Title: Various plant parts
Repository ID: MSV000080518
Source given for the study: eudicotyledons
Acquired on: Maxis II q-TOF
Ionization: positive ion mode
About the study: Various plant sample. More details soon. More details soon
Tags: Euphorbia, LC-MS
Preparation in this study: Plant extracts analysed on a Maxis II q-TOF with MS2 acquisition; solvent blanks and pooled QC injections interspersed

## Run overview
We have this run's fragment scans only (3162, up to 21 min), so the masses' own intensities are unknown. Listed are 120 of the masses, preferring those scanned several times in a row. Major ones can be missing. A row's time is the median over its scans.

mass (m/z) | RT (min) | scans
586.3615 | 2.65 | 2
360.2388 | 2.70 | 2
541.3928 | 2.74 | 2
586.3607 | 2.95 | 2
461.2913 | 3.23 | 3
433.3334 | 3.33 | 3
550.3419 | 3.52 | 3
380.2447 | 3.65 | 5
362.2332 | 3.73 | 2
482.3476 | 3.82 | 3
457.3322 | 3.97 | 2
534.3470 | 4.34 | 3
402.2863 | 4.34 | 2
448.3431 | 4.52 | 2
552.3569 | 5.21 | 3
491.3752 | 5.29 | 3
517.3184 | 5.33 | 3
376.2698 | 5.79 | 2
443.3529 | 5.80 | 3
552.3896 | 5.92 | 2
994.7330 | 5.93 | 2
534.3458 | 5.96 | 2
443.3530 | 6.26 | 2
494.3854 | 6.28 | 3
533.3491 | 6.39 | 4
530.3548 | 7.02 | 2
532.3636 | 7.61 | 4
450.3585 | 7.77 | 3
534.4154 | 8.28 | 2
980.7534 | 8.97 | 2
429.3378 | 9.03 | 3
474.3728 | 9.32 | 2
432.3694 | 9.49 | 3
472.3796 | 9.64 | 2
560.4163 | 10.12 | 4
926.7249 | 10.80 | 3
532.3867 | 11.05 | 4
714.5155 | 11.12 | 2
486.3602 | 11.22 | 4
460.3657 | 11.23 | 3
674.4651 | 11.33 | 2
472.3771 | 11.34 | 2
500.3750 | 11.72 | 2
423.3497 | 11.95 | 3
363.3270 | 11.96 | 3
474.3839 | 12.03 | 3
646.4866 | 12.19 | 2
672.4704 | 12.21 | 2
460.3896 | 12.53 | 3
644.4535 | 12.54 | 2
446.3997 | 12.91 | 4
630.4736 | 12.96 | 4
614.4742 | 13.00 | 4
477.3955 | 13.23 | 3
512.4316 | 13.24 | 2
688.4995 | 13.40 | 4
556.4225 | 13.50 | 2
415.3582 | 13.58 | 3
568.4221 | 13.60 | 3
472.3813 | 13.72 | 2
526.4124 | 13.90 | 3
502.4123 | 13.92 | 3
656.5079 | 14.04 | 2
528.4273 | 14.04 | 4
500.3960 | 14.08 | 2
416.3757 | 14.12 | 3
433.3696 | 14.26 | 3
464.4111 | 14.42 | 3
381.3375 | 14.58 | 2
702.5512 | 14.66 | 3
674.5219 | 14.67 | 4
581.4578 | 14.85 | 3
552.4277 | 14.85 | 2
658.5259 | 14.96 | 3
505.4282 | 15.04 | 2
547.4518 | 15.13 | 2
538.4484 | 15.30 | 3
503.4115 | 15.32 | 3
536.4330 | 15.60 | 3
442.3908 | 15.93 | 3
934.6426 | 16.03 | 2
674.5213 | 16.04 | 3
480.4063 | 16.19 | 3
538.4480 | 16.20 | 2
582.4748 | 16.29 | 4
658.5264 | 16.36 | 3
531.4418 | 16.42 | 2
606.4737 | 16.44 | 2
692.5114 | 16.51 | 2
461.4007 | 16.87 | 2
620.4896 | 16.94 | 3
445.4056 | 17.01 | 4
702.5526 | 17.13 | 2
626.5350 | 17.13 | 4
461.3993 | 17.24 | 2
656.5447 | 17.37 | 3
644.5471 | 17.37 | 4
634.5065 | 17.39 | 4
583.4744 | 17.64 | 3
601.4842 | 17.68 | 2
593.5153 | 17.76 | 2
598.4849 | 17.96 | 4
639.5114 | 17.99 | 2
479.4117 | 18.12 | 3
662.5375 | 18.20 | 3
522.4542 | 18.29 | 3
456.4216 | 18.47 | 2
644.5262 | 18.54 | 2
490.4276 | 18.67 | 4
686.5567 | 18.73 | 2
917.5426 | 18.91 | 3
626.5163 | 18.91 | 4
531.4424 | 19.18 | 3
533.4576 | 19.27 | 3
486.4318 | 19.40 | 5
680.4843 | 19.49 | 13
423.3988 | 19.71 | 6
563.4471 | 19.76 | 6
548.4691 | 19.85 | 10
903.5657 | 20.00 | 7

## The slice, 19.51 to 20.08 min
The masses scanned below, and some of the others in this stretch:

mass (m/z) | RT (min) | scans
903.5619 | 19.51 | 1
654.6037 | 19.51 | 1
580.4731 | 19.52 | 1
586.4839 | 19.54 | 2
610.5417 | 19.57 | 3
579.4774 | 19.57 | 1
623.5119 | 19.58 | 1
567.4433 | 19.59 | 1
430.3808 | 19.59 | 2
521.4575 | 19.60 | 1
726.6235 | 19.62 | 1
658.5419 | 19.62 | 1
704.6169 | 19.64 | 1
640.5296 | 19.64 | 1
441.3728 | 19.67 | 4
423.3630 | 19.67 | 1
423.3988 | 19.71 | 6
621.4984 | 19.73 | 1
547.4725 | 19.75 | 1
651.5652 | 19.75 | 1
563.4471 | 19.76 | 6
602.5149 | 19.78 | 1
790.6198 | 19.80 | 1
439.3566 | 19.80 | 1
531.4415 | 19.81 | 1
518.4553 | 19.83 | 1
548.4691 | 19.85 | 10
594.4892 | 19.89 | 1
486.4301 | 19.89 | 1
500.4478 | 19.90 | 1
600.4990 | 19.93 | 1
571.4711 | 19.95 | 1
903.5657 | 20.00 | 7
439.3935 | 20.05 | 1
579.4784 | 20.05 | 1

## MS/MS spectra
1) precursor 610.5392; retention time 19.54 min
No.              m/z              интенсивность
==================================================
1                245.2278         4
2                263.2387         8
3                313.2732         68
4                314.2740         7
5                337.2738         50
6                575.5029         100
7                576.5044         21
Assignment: Composition C37H72NO5+; not identified further. Class: Glycerolipids.
Peaks:
  245.2278: C18H29+
  263.2387: C18H31O+
  313.2732: C19H37O3+
  337.2738: C21H37O3+
  575.5029: C37H67O4+

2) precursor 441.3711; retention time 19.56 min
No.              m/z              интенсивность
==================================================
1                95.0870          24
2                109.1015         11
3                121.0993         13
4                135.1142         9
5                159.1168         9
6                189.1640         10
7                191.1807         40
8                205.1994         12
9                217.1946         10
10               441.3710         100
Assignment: Small ions: 109.1015 C8H13+. No confident formula. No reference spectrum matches.

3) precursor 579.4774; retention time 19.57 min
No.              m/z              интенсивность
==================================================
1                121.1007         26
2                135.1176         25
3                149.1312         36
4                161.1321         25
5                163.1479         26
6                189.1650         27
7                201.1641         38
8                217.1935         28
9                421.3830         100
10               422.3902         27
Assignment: No confident formula. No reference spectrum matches.

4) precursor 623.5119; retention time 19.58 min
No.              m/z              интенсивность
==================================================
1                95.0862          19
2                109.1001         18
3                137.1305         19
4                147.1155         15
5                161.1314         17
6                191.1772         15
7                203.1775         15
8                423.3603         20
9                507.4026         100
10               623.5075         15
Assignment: Small ions: 95.0862 C7H11+. No confident formula. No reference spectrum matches.

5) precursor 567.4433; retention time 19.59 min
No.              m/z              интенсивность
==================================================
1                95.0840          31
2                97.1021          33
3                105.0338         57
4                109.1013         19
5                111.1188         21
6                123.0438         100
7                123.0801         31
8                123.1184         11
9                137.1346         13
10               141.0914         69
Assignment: Small ions: 109.1013 C8H13+, 97.1021 C7H13+. No confident formula. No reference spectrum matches.

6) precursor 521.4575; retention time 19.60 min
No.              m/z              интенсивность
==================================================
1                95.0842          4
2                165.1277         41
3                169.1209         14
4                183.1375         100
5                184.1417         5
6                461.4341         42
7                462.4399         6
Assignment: Ion formula probably C33H61O4+.
Peaks:
  165.1277: C11H17O+
  183.1375: C11H19O2+
  461.4341: C31H57O2+

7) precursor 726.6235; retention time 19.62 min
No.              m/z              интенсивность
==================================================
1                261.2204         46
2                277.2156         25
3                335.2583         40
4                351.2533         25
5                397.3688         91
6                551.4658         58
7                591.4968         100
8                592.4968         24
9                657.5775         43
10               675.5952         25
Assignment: No confident formula. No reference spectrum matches.

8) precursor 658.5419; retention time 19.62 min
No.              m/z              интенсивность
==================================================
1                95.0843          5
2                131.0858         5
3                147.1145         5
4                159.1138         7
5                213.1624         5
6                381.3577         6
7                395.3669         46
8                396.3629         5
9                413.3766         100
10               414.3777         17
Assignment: Ion formula probably C39H73NNaO5+. This ion alone may not settle the call.
Peaks:
  131.0858: C10H11+
  396.3629: C26H47NNa+

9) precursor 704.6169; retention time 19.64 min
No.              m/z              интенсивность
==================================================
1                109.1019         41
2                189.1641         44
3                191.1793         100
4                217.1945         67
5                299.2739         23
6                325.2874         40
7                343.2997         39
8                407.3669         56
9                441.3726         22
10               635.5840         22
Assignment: Composition C44H82NO5+; not identified further.
Peaks:
  109.1019: C8H13+
  189.1641: C14H21+
  191.1793: C14H23+
  217.1945: C16H25+
  299.2739: C22H35+
  343.2997: C24H39O+

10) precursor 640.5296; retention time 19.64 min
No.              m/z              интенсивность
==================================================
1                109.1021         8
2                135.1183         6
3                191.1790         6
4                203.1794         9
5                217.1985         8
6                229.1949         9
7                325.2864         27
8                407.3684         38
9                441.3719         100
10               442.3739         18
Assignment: Small ions: 109.1021 C8H13+. No confident formula. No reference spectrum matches.

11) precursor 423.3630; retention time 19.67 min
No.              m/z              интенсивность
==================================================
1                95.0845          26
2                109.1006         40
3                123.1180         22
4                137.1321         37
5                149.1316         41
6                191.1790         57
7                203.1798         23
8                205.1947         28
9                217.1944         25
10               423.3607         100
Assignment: Composition C30H47O+; not identified further. This scan alone may not settle the call.

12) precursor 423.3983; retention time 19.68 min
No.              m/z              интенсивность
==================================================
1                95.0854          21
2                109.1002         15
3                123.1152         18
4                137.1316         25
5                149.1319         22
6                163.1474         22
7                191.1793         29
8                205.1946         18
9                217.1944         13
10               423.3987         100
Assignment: Ion formula probably C31H51+. This scan alone may not settle the call.

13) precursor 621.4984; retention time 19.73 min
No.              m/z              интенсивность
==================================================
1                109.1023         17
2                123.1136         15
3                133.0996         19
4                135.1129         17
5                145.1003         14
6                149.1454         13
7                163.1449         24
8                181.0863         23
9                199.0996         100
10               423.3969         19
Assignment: Small ions: 109.1023 C8H13+. No confident formula. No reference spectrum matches.

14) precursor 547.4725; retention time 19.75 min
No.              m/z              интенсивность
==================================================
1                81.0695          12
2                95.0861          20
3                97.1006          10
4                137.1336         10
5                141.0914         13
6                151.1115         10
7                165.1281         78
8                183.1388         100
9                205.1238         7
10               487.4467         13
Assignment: Formula candidates: C35H63O4+, score 0.81. If C35H63O4+: peaks explained: 205.1238 C13H17O2+, 183.1388 C11H19O2+, 165.1281 C11H17O+, 151.1115 C10H15O+, 141.0914 C8H13O2+, 137.1336 C10H17+, 97.1006 C7H13+, 95.0861 C7H11+, 81.0695 C6H9+. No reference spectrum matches.

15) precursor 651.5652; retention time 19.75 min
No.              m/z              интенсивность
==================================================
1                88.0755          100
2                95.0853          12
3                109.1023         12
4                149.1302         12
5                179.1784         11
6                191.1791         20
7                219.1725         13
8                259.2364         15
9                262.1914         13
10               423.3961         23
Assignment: Small ions: 109.1023 C8H13+, 95.0853 C7H11+, 88.0755 C4H10NO+. No confident formula. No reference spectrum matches.

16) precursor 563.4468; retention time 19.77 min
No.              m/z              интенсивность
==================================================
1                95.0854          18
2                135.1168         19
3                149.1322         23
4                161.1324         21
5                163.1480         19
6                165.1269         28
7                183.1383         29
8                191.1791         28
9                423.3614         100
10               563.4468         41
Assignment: Ion formula probably C38H59O3+.
Peaks:
  95.0854: C7H11+
  165.1269: C11H17O+
  183.1383: C11H19O2+
  191.1791: C14H23+
  423.3614: C30H47O+
  563.4468: C38H59O3+ precursor

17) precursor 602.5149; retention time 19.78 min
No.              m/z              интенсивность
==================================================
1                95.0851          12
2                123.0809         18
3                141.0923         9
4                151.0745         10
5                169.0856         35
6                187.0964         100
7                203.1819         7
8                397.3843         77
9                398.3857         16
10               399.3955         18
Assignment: Likely formula C38H64O4 ([M+NH4]+, ion C38H68NO4+).
Peaks:
  95.0851: C7H11+
  123.0809: C8H11O+
  141.0923: C8H13O2+
  169.0856: C9H13O3+
  187.0964: C9H15O4+
  397.3843: C29H49+

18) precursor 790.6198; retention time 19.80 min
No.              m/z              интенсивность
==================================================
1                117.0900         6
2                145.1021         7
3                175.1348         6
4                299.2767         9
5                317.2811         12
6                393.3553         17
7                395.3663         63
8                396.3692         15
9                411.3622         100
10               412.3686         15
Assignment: Small ions: 145.1021 C11H13+. No confident formula. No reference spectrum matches.

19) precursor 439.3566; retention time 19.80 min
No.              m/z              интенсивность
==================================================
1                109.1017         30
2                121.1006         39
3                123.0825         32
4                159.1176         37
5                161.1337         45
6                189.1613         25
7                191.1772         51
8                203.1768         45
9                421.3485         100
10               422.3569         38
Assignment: Losses from the precursor: H2O to 421.3485. Small ions: 109.1017 C8H13+. No confident formula. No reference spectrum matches.

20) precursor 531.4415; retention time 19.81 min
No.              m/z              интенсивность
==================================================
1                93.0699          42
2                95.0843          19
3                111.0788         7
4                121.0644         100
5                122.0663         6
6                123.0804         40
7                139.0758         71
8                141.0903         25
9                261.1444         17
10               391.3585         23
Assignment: Ion formula probably C34H59O4+. This scan alone may not settle the call.
Peaks:
  93.0699: C7H9+
  121.0644: C8H9O+
  123.0804: C8H11O+
  139.0758: C8H11O2+
  391.3585: C26H47O2+

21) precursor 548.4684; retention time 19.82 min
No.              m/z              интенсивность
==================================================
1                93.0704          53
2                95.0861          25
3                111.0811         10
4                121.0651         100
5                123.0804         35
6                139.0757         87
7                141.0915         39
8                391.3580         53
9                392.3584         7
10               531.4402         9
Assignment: Likely formula C34H58O4 ([M+NH4]+, ion C34H62NO4+).
Peaks:
  93.0704: C7H9+
  95.0861: C7H11+
  111.0811: C7H11O+
  121.0651: C8H9O+
  123.0804: C8H11O+
  139.0757: C8H11O2+
  141.0915: C8H13O2+
  391.3580: C26H47O2+
  531.4402: C34H59O4+

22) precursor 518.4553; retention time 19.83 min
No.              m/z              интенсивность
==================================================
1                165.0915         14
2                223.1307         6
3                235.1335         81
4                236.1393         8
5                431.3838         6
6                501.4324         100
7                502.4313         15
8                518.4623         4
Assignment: Formula candidates: C33H60NO3+, score 0.63. If C33H60NO3+: peaks explained: 501.4324 C33H57O3+, 235.1335 C14H19O3+, 165.0915 C10H13O2+. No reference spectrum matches.

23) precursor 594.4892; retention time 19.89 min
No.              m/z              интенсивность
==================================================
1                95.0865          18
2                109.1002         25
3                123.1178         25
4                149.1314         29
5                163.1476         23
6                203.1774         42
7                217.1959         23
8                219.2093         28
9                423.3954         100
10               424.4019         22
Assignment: Ion formula probably C39H64NO3+. This scan alone may not settle the call.

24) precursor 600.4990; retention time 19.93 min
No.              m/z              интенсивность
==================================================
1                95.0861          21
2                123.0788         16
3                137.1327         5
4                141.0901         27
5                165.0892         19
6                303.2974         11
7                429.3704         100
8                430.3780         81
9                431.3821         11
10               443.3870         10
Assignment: Small ions: 137.1327 C10H17+, 95.0861 C7H11+. No confident formula. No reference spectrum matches.

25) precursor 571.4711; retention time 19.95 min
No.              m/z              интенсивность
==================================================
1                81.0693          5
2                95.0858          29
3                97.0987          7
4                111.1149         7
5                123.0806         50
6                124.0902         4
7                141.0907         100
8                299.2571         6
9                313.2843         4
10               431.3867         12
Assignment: Ion formula probably C37H63O4+.
Peaks:
  81.0693: C6H9+
  95.0858: C7H11+
  123.0806: C8H11O+
  141.0907: C8H13O2+

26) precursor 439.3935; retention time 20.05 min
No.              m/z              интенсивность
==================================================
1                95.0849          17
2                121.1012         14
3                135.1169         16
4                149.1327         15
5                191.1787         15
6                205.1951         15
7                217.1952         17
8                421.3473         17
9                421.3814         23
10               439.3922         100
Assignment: Composition C31H51O+; not identified further. Class: Prenol lipids.
Peaks:
  95.0849: C7H11+
  205.1951: C15H25+
  217.1952: C16H25+
  439.3922: C31H51O+ precursor

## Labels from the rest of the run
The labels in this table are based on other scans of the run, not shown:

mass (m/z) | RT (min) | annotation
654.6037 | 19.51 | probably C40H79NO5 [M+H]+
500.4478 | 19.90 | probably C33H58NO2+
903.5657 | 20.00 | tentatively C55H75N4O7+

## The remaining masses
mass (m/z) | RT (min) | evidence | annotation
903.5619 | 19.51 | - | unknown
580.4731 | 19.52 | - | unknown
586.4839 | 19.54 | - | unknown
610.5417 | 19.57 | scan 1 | C37H72NO5+
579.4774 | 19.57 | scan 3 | unknown
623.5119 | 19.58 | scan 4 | unknown
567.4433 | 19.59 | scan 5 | unknown
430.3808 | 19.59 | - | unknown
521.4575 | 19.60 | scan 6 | tentatively C33H61O4+
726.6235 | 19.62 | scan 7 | unknown
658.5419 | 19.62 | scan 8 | tentatively C39H73NNaO5+
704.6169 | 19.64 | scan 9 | C44H82NO5+
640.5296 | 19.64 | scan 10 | unknown
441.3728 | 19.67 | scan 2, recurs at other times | unknown (perhaps background, or a peak's tail)
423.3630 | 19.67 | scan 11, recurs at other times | probably C30H47O+ (perhaps background, or a peak's tail)
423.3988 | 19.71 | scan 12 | tentatively C31H51+
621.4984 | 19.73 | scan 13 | unknown
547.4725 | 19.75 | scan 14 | unknown
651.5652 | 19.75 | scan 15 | unknown
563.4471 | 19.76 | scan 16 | tentatively C38H59O3+
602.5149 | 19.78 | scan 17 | probably C38H64O4 [M+NH4]+
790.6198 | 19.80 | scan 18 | unknown
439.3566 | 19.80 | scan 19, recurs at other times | unknown (perhaps background, or a peak's tail)
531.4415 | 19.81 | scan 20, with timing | probably [M+H]+ of the molecule that gives 548.4691 (C34H58O4)
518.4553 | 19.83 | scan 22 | unknown
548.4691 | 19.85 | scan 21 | probably C34H58O4 [M+NH4]+
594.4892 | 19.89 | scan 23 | tentatively C39H64NO3+
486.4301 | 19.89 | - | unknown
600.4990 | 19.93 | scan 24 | unknown
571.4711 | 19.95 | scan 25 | tentatively C37H63O4+
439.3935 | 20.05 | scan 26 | C31H51O+
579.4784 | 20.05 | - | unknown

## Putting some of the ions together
- At 19.85 min, 2 masses probably come from one molecule, C34H58O4: 548.4691 [M+NH4]+ and 531.4415 [M+H]+.